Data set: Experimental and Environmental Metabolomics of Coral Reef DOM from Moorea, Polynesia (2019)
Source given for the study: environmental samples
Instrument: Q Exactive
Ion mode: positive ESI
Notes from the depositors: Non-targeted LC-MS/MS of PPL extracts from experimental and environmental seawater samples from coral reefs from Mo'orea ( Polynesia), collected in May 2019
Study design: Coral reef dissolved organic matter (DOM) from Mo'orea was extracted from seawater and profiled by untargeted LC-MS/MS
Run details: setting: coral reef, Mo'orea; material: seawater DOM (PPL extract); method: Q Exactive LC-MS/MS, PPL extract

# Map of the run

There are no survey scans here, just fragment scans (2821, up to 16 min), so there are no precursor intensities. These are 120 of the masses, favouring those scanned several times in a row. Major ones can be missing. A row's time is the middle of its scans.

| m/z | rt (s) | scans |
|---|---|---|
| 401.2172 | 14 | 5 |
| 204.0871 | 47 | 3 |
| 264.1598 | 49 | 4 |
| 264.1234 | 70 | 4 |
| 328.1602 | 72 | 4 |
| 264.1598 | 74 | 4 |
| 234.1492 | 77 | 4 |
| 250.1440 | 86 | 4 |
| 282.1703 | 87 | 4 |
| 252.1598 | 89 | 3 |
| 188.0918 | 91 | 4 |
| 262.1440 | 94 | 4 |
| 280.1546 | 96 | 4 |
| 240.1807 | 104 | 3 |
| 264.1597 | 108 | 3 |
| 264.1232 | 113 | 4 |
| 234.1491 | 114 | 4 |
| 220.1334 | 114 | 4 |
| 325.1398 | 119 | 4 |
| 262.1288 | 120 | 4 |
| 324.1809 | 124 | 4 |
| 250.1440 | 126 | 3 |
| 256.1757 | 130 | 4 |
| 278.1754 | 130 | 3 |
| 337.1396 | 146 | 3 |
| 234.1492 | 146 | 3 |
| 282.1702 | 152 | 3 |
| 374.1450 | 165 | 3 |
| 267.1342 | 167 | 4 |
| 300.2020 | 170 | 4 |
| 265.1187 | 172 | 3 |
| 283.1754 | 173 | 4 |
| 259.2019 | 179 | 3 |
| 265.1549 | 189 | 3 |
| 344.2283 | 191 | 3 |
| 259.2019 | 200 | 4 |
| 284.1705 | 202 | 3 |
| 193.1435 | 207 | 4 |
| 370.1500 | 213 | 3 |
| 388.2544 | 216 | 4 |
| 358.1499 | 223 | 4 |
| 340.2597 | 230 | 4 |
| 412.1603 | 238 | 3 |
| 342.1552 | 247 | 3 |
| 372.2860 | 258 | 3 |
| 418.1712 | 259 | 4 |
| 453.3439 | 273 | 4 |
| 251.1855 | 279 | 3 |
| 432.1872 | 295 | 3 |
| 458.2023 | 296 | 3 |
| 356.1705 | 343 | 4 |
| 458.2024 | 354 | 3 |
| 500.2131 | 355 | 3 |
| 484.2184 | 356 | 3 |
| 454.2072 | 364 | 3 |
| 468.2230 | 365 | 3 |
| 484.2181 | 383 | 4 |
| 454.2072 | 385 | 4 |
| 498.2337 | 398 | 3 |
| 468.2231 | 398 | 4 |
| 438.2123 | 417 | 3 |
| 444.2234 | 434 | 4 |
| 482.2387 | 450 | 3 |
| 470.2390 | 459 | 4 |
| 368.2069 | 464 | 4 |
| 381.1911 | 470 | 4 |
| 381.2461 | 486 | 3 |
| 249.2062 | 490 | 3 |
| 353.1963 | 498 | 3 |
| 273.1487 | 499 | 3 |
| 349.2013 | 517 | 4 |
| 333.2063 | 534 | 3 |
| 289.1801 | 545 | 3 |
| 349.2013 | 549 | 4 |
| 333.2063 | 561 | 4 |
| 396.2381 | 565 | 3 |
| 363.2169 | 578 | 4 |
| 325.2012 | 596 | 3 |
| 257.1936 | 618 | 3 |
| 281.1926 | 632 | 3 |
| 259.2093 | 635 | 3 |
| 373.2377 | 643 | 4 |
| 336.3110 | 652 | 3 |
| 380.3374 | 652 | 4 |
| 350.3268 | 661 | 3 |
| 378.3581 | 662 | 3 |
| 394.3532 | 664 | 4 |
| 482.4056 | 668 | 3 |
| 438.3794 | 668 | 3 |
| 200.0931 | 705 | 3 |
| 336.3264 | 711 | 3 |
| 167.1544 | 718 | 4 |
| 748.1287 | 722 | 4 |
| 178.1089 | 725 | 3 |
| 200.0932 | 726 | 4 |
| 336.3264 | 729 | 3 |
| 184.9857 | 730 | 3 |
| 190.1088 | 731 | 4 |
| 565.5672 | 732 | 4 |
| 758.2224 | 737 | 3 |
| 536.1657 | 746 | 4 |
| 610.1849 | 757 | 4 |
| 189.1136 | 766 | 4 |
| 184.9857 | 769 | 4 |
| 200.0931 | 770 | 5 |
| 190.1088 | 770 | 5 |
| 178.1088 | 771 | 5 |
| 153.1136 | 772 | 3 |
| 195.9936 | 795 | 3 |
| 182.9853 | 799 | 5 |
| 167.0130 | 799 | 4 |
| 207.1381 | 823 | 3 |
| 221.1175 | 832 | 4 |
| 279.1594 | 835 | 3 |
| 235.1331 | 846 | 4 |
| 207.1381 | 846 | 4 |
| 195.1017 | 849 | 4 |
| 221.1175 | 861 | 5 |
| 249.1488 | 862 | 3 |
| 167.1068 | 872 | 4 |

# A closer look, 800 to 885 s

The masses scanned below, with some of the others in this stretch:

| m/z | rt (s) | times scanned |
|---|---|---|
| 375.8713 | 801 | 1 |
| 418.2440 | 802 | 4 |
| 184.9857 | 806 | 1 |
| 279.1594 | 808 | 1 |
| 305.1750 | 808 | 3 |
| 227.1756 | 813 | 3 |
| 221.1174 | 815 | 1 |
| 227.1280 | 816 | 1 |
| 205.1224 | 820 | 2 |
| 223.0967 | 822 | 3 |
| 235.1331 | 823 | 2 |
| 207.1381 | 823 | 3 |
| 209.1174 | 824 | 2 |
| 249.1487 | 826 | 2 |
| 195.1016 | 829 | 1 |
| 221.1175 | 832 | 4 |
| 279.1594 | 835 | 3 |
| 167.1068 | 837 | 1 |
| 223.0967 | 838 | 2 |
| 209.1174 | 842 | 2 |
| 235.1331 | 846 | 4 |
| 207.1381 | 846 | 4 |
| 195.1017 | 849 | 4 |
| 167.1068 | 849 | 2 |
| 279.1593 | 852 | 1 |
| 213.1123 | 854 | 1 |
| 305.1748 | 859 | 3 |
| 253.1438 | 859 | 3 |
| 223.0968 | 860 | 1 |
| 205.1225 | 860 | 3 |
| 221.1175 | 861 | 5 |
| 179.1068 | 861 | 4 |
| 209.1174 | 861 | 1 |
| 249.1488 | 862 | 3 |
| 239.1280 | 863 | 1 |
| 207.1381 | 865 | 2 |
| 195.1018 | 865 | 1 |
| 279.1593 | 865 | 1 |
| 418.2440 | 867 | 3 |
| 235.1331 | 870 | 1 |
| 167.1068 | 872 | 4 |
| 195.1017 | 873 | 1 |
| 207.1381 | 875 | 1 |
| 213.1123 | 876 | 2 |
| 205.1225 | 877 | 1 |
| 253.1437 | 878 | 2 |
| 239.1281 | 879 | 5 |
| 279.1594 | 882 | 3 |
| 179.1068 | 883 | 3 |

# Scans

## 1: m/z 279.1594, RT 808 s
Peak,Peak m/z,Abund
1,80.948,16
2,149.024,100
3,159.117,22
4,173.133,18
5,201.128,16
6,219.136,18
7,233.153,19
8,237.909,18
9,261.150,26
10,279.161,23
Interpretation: C16H23O4+; most likely C16H22O4 as [M+H]+. No structure assigned. (p = 1.00).
Annotated peaks:
- 279.161: precursor
- 261.150: C16H21O3+ (H2O lost)
- 201.128: C14H17O+ (C2H6O3 lost)
- 173.133: C13H17+ (C3H6O4 lost)
- 159.117: C12H15+ (C4H8O4 lost)
- 149.024: C8H5O3+ (C8H18O lost)
Possible structures for C16H22O4 [M+H]+ (probability):
- Dibutyl phthalate, CCCCOC(=O)c1ccccc1C(=O)OCCCC 0.16
- Alpiniaterpene A, C=C1CCC(C(C)C(=O)O)C2C=C(C(=O)OC)CCC12 0.04
- Octyl hydrogen phthalate, CCCCCCCCOC(=O)c1ccccc1C(=O)O 0.03
- Diisobutyl phthalate, CC(C)COC(=O)c1ccccc1C(=O)OCC(C)C 0.03
- other 0.74

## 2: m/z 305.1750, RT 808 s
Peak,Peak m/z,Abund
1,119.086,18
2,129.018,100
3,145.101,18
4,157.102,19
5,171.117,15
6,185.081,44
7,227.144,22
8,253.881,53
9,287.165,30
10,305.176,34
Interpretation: The ion is C18H25O4+. (p = 1.00).
Annotated peaks:
- 305.176: precursor
- 287.165: C18H23O3+ (H2O lost)
- 227.144: C16H19O+ (C2H6O3 lost)
- 185.081: C9H13O4+ (C9H12 lost)
- 171.117: C13H15+ (C5H10O4 lost)
- 157.102: C12H13+ (C6H12O4 lost)
- 145.101: C11H13+ (C7H12O4 lost)
- 129.018: C5H5O4+ (C13H20 lost)
- 119.086: C9H11+ (C9H14O4 lost)

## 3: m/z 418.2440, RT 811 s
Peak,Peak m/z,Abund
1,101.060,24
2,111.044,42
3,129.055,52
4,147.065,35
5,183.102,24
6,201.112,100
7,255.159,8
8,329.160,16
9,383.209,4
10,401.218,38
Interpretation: Tentative: (AA-BD)2 cylic (C20H32O8, [M+NH4]+), O=C1CCCCC(=O)OCCCCOC(=O)CCCCC(=O)OCCCCO1, or a close isomer.
Annotated peaks:
- 401.218: C20H33O8+ (NH3 lost)
- 255.159: C14H23O4+ (C6H13NO4 lost)
- 201.112: C10H17O4+
- 183.102: C10H15O3+
- 147.065: C6H11O4+
- 129.055: C6H9O3+
- 111.044: C6H7O2+
- 101.060: C5H9O2+

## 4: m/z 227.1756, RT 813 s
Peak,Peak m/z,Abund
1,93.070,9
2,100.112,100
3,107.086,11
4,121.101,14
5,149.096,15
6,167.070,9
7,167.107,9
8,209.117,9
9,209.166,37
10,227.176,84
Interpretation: The ion is C12H23N2O2+. (p = 0.97).
Annotated peaks:
- 227.176: precursor
- 209.166: C12H21N2O+ (H2O lost)
- 167.107: C10H15O2+ (C2H8N2 lost)
- 149.096: C10H13O+
- 121.101: C9H13+ (C3H10N2O2 lost)
- 107.086: C8H11+ (C4H12N2O2 lost)
- 100.112: C6H14N+ (C6H9NO2 lost)
- 93.070: C7H9+ (C5H14N2O2 lost)

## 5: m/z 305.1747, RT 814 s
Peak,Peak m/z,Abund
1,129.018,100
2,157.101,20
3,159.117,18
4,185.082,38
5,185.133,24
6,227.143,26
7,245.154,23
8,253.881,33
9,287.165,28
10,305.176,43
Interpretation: The ion is C18H25O4+. (p = 1.00).
Annotated peaks:
- 305.176: precursor
- 287.165: C18H23O3+ (H2O lost)
- 245.154: C16H21O2+ (C2H4O2 lost)
- 227.143: C16H19O+ (C2H6O3 lost)
- 185.133: C14H17+ (C4H8O4 lost)
- 185.082: C9H13O4+ (C9H12 lost)
- 159.117: C12H15+ (C6H10O4 lost)
- 157.101: C12H13+ (C6H12O4 lost)
- 129.018: C5H5O4+ (C13H20 lost)

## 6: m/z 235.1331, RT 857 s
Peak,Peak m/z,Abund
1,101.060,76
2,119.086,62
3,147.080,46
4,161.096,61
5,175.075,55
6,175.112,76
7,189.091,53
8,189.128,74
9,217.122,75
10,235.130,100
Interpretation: The ion is C14H19O3+. (p = 1.00).
Annotated peaks:
- 217.122: C14H17O2+ (H2O lost)
- 189.128: C13H17O+ (CH2O2 lost)
- 189.091: C12H13O2+ (C2H6O lost)
- 175.112: C12H15O+ (C2H4O2 lost)
- 175.075: C11H11O2+ (C3H8O lost)
- 161.096: C11H13O+ (C3H6O2 lost)
- 147.080: C10H11O+ (C4H8O2 lost)
- 119.086: C9H11+ (C5H8O3 lost)
- 101.060: C5H9O2+ (C9H10O lost)

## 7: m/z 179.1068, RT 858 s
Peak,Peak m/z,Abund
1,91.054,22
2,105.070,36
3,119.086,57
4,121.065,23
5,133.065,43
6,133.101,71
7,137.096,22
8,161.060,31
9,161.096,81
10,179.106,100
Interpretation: The ion is C11H15O2+. (p = 1.00).
Annotated peaks:
- 179.106: precursor
- 161.096: C11H13O+ (H2O lost)
- 137.096: C9H13O+ (C2H2O lost)
- 133.101: C10H13+ (CH2O2 lost)
- 133.065: C9H9O+ (C2H6O lost)
- 121.065: C8H9O+ (C3H6O lost)
- 119.086: C9H11+ (C2H4O2 lost)
- 105.070: C8H9+ (C3H6O2 lost)
- 91.054: C7H7+ (C4H8O2 lost)

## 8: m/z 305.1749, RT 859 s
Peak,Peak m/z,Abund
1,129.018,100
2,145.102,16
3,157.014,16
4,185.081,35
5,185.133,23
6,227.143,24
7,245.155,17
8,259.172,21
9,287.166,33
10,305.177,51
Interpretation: The ion is C18H25O4+. (p = 1.00).
Annotated peaks:
- 305.177: precursor
- 287.166: C18H23O3+ (H2O lost)
- 245.155: C16H21O2+ (C2H4O2 lost)
- 227.143: C16H19O+ (C2H6O3 lost)
- 185.133: C14H17+ (C4H8O4 lost)
- 185.081: C9H13O4+ (C9H12 lost)
- 145.102: C11H13+ (C7H12O4 lost)
- 129.018: C5H5O4+ (C13H20 lost)

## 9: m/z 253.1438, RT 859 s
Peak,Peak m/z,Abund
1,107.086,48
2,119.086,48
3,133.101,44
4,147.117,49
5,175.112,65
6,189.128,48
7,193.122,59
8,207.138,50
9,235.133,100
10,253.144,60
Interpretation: The ion is C14H21O4+. (p = 1.00).
Annotated peaks:
- 253.144: precursor
- 235.133: C14H19O3+ (H2O lost)
- 207.138: C13H19O2+ (CH2O2 lost)
- 193.122: C12H17O2+ (C2H4O2 lost)
- 189.128: C13H17O+ (CH2O2 + H2O lost)
- 175.112: C12H15O+ (C2H6O3 lost)
- 147.117: C11H15+ (C3H6O4 lost)
- 133.101: C10H13+ (C4H8O4 lost)
- 119.086: C9H11+ (C5H10O4 lost)
- 107.086: C8H11+ (C6H10O4 lost)

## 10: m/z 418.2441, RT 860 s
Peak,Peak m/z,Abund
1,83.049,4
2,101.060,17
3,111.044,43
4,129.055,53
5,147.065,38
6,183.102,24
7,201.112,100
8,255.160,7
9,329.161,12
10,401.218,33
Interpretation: Level 3: C20H32O8 | [M+NH4]+ | (AA-BD)2 cylic or isomer | O=C1CCCCC(=O)OCCCCOC(=O)CCCCC(=O)OCCCCO1.
Annotated peaks:
- 401.218: C20H33O8+ (NH3 lost)
- 255.160: C14H23O4+ (C6H13NO4 lost)
- 201.112: C10H17O4+
- 183.102: C10H15O3+
- 147.065: C6H11O4+
- 129.055: C6H9O3+
- 111.044: C6H7O2+
- 101.060: C5H9O2+
- 83.049: C5H7O+

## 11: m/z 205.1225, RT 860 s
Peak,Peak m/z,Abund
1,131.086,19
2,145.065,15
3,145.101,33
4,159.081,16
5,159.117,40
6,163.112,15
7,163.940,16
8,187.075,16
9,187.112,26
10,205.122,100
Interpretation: The ion is C13H17O2+. (p = 1.00).
Annotated peaks:
- 205.122: precursor
- 187.112: C13H15O+ (H2O lost)
- 163.112: C11H15O+ (C2H2O lost)
- 159.117: C12H15+ (CH2O2 lost)
- 159.081: C11H11O+ (C2H6O lost)
- 145.101: C11H13+ (C2H4O2 lost)
- 145.065: C10H9O+ (C3H8O lost)
- 131.086: C10H11+ (C3H6O2 lost)

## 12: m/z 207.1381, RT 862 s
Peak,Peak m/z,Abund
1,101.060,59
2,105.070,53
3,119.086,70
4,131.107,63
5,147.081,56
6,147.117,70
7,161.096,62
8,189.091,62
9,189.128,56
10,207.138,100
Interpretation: The ion is C13H19O2+. (p = 1.00).
Annotated peaks:
- 207.138: precursor
- 189.128: C13H17O+ (H2O lost)
- 161.096: C11H13O+ (C2H6O lost)
- 147.117: C11H15+ (C2H4O2 lost)
- 147.081: C10H11O+ (C3H8O lost)
- 131.107: C7H15O2+ (C6H4 lost)
- 119.086: C9H11+ (C4H8O2 lost)
- 105.070: C8H9+ (C5H10O2 lost)
- 101.060: C5H9O2+ (C8H10 lost)

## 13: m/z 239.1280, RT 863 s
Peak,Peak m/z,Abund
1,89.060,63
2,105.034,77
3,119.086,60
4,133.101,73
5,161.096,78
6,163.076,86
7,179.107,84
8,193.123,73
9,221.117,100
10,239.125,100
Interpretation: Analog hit: artemisinin | CC1CCC2C(C)C(=O)OC3OC4(C)CCC1C32OO4 | [M+H-H2O]+ | delta -26.0157 | -C2H2. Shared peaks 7, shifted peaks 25. That gives C13H19O4+. The scaffold is a hypothesis.
Annotated peaks:
- 221.117: C13H17O3+ (H2O lost)
- 193.123: C12H17O2+ (CH2O2 lost)
- 179.107: C11H15O2+ (C2H4O2 lost)
- 163.076: C10H11O2+ (C3H8O2 lost)
- 161.096: C11H13O+ (C2H6O3 lost)
- 133.101: C10H13+ (C3H6O4 lost)
- 119.086: C9H11+ (C4H8O4 lost)

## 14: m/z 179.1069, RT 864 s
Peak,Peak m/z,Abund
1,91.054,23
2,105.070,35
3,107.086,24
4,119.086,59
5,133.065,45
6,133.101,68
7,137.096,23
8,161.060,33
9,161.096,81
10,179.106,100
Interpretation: The ion is C11H15O2+. (p = 1.00).
Annotated peaks:
- 179.106: precursor
- 161.096: C11H13O+ (H2O lost)
- 137.096: C9H13O+ (C2H2O lost)
- 133.101: C10H13+ (CH2O2 lost)
- 133.065: C9H9O+ (C2H6O lost)
- 119.086: C9H11+ (C2H4O2 lost)
- 107.086: C8H11+ (C3H4O2 lost)
- 105.070: C8H9+ (C3H6O2 lost)
- 91.054: C7H7+ (C4H8O2 lost)

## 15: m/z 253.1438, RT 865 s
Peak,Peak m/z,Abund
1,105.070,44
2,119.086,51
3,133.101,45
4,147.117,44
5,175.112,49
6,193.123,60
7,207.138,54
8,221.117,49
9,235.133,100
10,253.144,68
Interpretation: C14H21O4+; most likely C14H20O4 as [M+H]+. No structure assigned. (p = 0.75).
Annotated peaks:
- 253.144: precursor
- 235.133: C14H19O3+ (H2O lost)
- 221.117: C13H17O3+ (CH4O lost)
- 207.138: C13H19O2+ (CH2O2 lost)
- 193.123: C12H17O2+ (C2H4O2 lost)
- 175.112: C12H15O+ (C2H6O3 lost)
- 147.117: C11H15+ (C3H6O4 lost)
- 133.101: C10H13+ (C4H8O4 lost)
- 119.086: C9H11+ (C5H10O4 lost)
- 105.070: C8H9+ (C6H12O4 lost)
Possible structures for C14H20O4 [M+H]+ (probability):
- CC1CCC2CC(=O)OC3OC4(C)CCC1C23O4 0.10
- other 0.90

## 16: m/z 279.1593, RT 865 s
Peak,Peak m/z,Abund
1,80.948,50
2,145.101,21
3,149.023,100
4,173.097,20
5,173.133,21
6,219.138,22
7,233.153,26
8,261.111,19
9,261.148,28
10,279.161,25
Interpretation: C16H23O4+; most likely C16H22O4 as [M+H]+. No structure assigned. (p = 0.96).
Annotated peaks:
- 279.161: precursor
- 261.148: C16H21O3+ (H2O lost)
- 233.153: C15H21O2+ (CH2O2 lost)
- 219.138: C14H19O2+ (C2H4O2 lost)
- 173.133: C13H17+ (C3H6O4 lost)
- 173.097: C12H13O+ (C4H10O3 lost)
- 149.023: C8H5O3+ (C8H18O lost)
- 145.101: C11H13+ (C5H10O4 lost)
Possible structures for C16H22O4 [M+H]+ (probability):
- Dibutyl phthalate, CCCCOC(=O)c1ccccc1C(=O)OCCCC 0.16
- Octyl hydrogen phthalate, CCCCCCCCOC(=O)c1ccccc1C(=O)O 0.06
- MEHP, CCCCC(CC)COC(=O)c1ccccc1C(=O)O 0.04
- other 0.74

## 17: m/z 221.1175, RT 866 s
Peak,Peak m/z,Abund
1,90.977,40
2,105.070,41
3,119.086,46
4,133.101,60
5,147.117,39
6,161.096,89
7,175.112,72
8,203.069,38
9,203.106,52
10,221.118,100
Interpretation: The ion is C13H17O3+. (p = 1.00).
Annotated peaks:
- 221.118: precursor
- 175.112: C12H15O+ (CH2O2 lost)
- 161.096: C11H13O+ (C2H4O2 lost)
- 147.117: C11H15+ (C2H2O3 lost)
- 133.101: C10H13+ (C3H4O3 lost)
- 119.086: C9H11+ (C4H6O3 lost)
- 105.070: C8H9+ (C5H8O3 lost)

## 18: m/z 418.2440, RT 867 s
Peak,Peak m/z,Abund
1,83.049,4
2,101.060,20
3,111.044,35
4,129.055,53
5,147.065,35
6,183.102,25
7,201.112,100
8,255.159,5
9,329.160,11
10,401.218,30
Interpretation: Formula C20H32O8, ion [M+NH4]+. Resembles (AA-BD)2 cylic (C1CCCC(=O)OCCCCOC(=O)CCCCC(=O)OCCCCOC1=O) but not peak for peak; possibly an isomer.
Annotated peaks:
- 401.218: C20H33O8+ (NH3 lost)
- 255.159: C14H23O4+ (C6H13NO4 lost)
- 201.112: C10H17O4+
- 183.102: C10H15O3+
- 147.065: C6H11O4+
- 129.055: C6H9O3+
- 111.044: C6H7O2+
- 101.060: C5H9O2+
- 83.049: C5H7O+

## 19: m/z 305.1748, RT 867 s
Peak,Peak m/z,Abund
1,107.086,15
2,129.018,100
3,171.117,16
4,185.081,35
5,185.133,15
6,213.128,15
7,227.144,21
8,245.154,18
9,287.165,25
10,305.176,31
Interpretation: The ion is C18H25O4+. (p = 1.00).
Annotated peaks:
- 305.176: precursor
- 287.165: C18H23O3+ (H2O lost)
- 245.154: C16H21O2+ (C2H4O2 lost)
- 227.144: C16H19O+ (C2H6O3 lost)
- 213.128: C15H17O+ (C3H8O3 lost)
- 185.133: C14H17+ (C4H8O4 lost)
- 185.081: C9H13O4+ (C9H12 lost)
- 171.117: C13H15+ (C5H10O4 lost)
- 129.018: C5H5O4+ (C13H20 lost)
- 107.086: C8H11+ (C10H14O4 lost)

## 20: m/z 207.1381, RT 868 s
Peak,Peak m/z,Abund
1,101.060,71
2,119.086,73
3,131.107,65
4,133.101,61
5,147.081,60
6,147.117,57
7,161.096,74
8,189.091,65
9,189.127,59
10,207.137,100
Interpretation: The ion is C13H19O2+. (p = 1.00).
Annotated peaks:
- 207.137: precursor
- 189.127: C13H17O+ (H2O lost)
- 161.096: C11H13O+ (C2H6O lost)
- 147.117: C11H15+ (C2H4O2 lost)
- 147.081: C10H11O+ (C3H8O lost)
- 133.101: C10H13+ (C3H6O2 lost)
- 131.107: C7H15O2+ (C6H4 lost)
- 119.086: C9H11+ (C4H8O2 lost)
- 101.060: C5H9O2+ (C8H10 lost)

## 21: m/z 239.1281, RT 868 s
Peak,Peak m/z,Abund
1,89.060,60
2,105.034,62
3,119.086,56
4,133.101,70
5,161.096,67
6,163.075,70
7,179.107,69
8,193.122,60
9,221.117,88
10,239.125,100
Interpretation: Level 3: related to the [M+H-H2O]+ ion of artemisinin, CC1CCC2C(C)C(=O)OC3OC4(C)CCC1C32OO4, with -C2H2 (-26.0157 Da). (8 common, 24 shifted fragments) Ion formula C13H19O4+. The scaffold is a hypothesis.
Annotated peaks:
- 239.125: precursor
- 221.117: C13H17O3+ (H2O lost)
- 193.122: C12H17O2+ (CH2O2 lost)
- 179.107: C11H15O2+ (C2H4O2 lost)
- 163.075: C10H11O2+ (C3H8O2 lost)
- 161.096: C11H13O+ (C2H6O3 lost)
- 133.101: C10H13+ (C3H6O4 lost)
- 119.086: C9H11+ (C4H8O4 lost)

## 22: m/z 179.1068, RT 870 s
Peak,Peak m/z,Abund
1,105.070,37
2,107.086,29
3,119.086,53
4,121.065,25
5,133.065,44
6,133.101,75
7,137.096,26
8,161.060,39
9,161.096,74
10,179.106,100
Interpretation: The ion is C11H15O2+. (p = 1.00).
Annotated peaks:
- 179.106: precursor
- 161.096: C11H13O+ (H2O lost)
- 137.096: C9H13O+ (C2H2O lost)
- 133.101: C10H13+ (CH2O2 lost)
- 133.065: C9H9O+ (C2H6O lost)
- 121.065: C8H9O+ (C3H6O lost)
- 119.086: C9H11+ (C2H4O2 lost)
- 107.086: C8H11+ (C3H4O2 lost)
- 105.070: C8H9+ (C3H6O2 lost)

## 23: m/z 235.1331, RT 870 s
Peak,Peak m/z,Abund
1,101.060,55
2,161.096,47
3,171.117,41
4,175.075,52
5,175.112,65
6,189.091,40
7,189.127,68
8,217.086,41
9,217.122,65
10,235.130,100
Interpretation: The ion is C14H19O3+. (p = 1.00).
Annotated peaks:
- 217.122: C14H17O2+ (H2O lost)
- 189.127: C13H17O+ (CH2O2 lost)
- 189.091: C12H13O2+ (C2H6O lost)
- 175.112: C12H15O+ (C2H4O2 lost)
- 175.075: C11H11O2+ (C3H8O lost)
- 171.117: C13H15+ (CH2O2 + H2O lost)
- 161.096: C11H13O+ (C3H6O2 lost)
- 101.060: C5H9O2+ (C9H10O lost)

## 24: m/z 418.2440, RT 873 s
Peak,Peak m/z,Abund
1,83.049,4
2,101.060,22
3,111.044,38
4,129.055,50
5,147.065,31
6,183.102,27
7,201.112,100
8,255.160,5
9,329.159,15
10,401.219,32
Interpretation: Formula C20H32O8, ion [M+NH4]+. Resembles (AA-BD)2 cylic (O=C1CCCCC(=O)OCCCCOC(=O)CCCCC(=O)OCCCCO1) but not peak for peak; possibly an isomer.
Annotated peaks:
- 401.219: C20H33O8+ (NH3 lost)
- 255.160: C14H23O4+ (C6H13NO4 lost)
- 201.112: C10H17O4+
- 183.102: C10H15O3+
- 147.065: C6H11O4+
- 129.055: C6H9O3+
- 111.044: C6H7O2+
- 101.060: C5H9O2+
- 83.049: C5H7O+

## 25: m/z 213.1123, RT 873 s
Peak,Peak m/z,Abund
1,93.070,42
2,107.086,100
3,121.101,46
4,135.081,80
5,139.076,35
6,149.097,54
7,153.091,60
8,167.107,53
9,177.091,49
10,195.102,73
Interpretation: The ion is C11H17O4+. (p = 1.00).
Annotated peaks:
- 195.102: C11H15O3+ (H2O lost)
- 177.091: C11H13O2+ (2 H2O lost)
- 167.107: C10H15O2+ (CH2O2 lost)
- 153.091: C9H13O2+ (C2H4O2 lost)
- 149.097: C10H13O+ (CH2O2 + H2O lost)
- 139.076: C8H11O2+ (C3H6O2 lost)
- 135.081: C9H11O+ (C2H6O3 lost)
- 121.101: C9H13+ (C2H4O4 lost)
- 107.086: C8H11+ (C3H6O4 lost)
- 93.070: C7H9+ (C4H8O4 lost)

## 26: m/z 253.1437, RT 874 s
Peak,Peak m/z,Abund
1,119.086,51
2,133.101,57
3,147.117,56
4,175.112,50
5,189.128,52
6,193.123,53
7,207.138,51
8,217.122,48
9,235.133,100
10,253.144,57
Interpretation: The ion is C14H21O4+. (p = 1.00).
Annotated peaks:
- 253.144: precursor
- 235.133: C14H19O3+ (H2O lost)
- 217.122: C14H17O2+ (2 H2O lost)
- 207.138: C13H19O2+ (CH2O2 lost)
- 193.123: C12H17O2+ (C2H4O2 lost)
- 189.128: C13H17O+ (CH2O2 + H2O lost)
- 175.112: C12H15O+ (C2H6O3 lost)
- 147.117: C11H15+ (C3H6O4 lost)
- 133.101: C10H13+ (C4H8O4 lost)
- 119.086: C9H11+ (C5H10O4 lost)

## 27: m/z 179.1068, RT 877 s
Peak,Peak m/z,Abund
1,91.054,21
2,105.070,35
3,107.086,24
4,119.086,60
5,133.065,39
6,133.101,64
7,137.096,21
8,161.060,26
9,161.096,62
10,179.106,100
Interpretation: The ion is C11H15O2+. (p = 1.00).
Annotated peaks:
- 179.106: precursor
- 161.096: C11H13O+ (H2O lost)
- 137.096: C9H13O+ (C2H2O lost)
- 133.101: C10H13+ (CH2O2 lost)
- 133.065: C9H9O+ (C2H6O lost)
- 119.086: C9H11+ (C2H4O2 lost)
- 107.086: C8H11+ (C3H4O2 lost)
- 105.070: C8H9+ (C3H6O2 lost)
- 91.054: C7H7+ (C4H8O2 lost)

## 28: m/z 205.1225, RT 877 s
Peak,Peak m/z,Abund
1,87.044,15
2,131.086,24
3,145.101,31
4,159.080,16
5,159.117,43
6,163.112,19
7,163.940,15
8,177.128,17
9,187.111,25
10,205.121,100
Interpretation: The ion is C13H17O2+. (p = 1.00).
Annotated peaks:
- 205.121: precursor
- 187.111: C13H15O+ (H2O lost)
- 177.128: C12H17O+ (CO lost)
- 163.112: C11H15O+ (C2H2O lost)
- 159.117: C12H15+ (CH2O2 lost)
- 159.080: C11H11O+ (C2H6O lost)
- 145.101: C11H13+ (C2H4O2 lost)
- 131.086: C10H11+ (C3H6O2 lost)
- 87.044: C4H7O2+ (C9H10 lost)

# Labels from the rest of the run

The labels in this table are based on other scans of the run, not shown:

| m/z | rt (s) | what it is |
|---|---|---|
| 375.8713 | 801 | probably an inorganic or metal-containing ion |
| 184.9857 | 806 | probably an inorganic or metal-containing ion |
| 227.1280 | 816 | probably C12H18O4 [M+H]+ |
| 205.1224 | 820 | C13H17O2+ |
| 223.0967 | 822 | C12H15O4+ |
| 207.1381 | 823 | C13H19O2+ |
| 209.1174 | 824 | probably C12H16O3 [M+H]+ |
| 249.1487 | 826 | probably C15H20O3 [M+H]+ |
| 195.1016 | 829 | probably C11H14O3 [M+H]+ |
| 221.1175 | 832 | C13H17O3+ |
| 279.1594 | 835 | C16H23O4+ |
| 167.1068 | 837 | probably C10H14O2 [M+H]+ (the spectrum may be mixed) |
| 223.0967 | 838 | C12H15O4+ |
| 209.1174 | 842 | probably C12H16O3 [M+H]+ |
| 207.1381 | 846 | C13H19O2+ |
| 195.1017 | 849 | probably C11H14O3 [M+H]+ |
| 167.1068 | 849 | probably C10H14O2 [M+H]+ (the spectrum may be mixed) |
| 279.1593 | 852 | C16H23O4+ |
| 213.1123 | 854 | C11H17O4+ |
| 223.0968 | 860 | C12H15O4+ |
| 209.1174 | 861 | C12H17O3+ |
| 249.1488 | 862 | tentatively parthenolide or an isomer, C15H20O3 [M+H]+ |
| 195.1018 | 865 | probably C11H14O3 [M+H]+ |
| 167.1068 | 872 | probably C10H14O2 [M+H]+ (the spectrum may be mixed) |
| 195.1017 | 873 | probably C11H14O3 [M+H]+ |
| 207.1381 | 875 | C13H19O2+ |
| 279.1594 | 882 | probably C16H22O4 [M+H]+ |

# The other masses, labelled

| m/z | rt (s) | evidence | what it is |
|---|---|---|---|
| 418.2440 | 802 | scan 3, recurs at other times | tentatively (AA-BD)2 cylic or an isomer, C20H32O8 [M+NH4]+, usually a lab contaminant (perhaps background, or a peak's tail) |
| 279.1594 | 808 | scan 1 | probably C16H22O4 [M+H]+ |
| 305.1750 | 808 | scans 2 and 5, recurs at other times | C18H25O4+ (perhaps background, or a peak's tail) |
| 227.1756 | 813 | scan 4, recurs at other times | C12H23N2O2+ (perhaps background, or a peak's tail) |
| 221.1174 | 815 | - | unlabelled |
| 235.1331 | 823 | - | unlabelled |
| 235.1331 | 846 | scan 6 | C14H19O3+ |
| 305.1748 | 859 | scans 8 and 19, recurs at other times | C18H25O4+ (perhaps background, or a peak's tail) |
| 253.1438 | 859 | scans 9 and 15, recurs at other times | probably C14H20O4 [M+H]+ (perhaps background, or a peak's tail) |
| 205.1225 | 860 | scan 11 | C13H17O2+ |
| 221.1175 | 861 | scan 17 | C13H17O3+ |
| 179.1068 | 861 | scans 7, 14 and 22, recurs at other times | C11H15O2+ (perhaps background, or a peak's tail) |
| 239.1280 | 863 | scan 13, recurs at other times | C13H19O4+ (perhaps background, or a peak's tail) |
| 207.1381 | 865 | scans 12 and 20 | C13H19O2+ |
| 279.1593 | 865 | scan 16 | probably C16H22O4 [M+H]+ |
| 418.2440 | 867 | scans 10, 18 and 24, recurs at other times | tentatively (AA-BD)2 cylic or an isomer, C20H32O8 [M+NH4]+, usually a lab contaminant (perhaps background, or a peak's tail) |
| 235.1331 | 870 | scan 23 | C14H19O3+ |
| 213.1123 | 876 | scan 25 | C11H17O4+ |
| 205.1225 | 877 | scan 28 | C13H17O2+ |
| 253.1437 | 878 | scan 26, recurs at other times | C14H21O4+ (perhaps background, or a peak's tail) |
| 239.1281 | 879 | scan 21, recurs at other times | C13H19O4+ (perhaps background, or a peak's tail) |
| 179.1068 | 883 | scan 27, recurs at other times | C11H15O2+ (perhaps background, or a peak's tail) |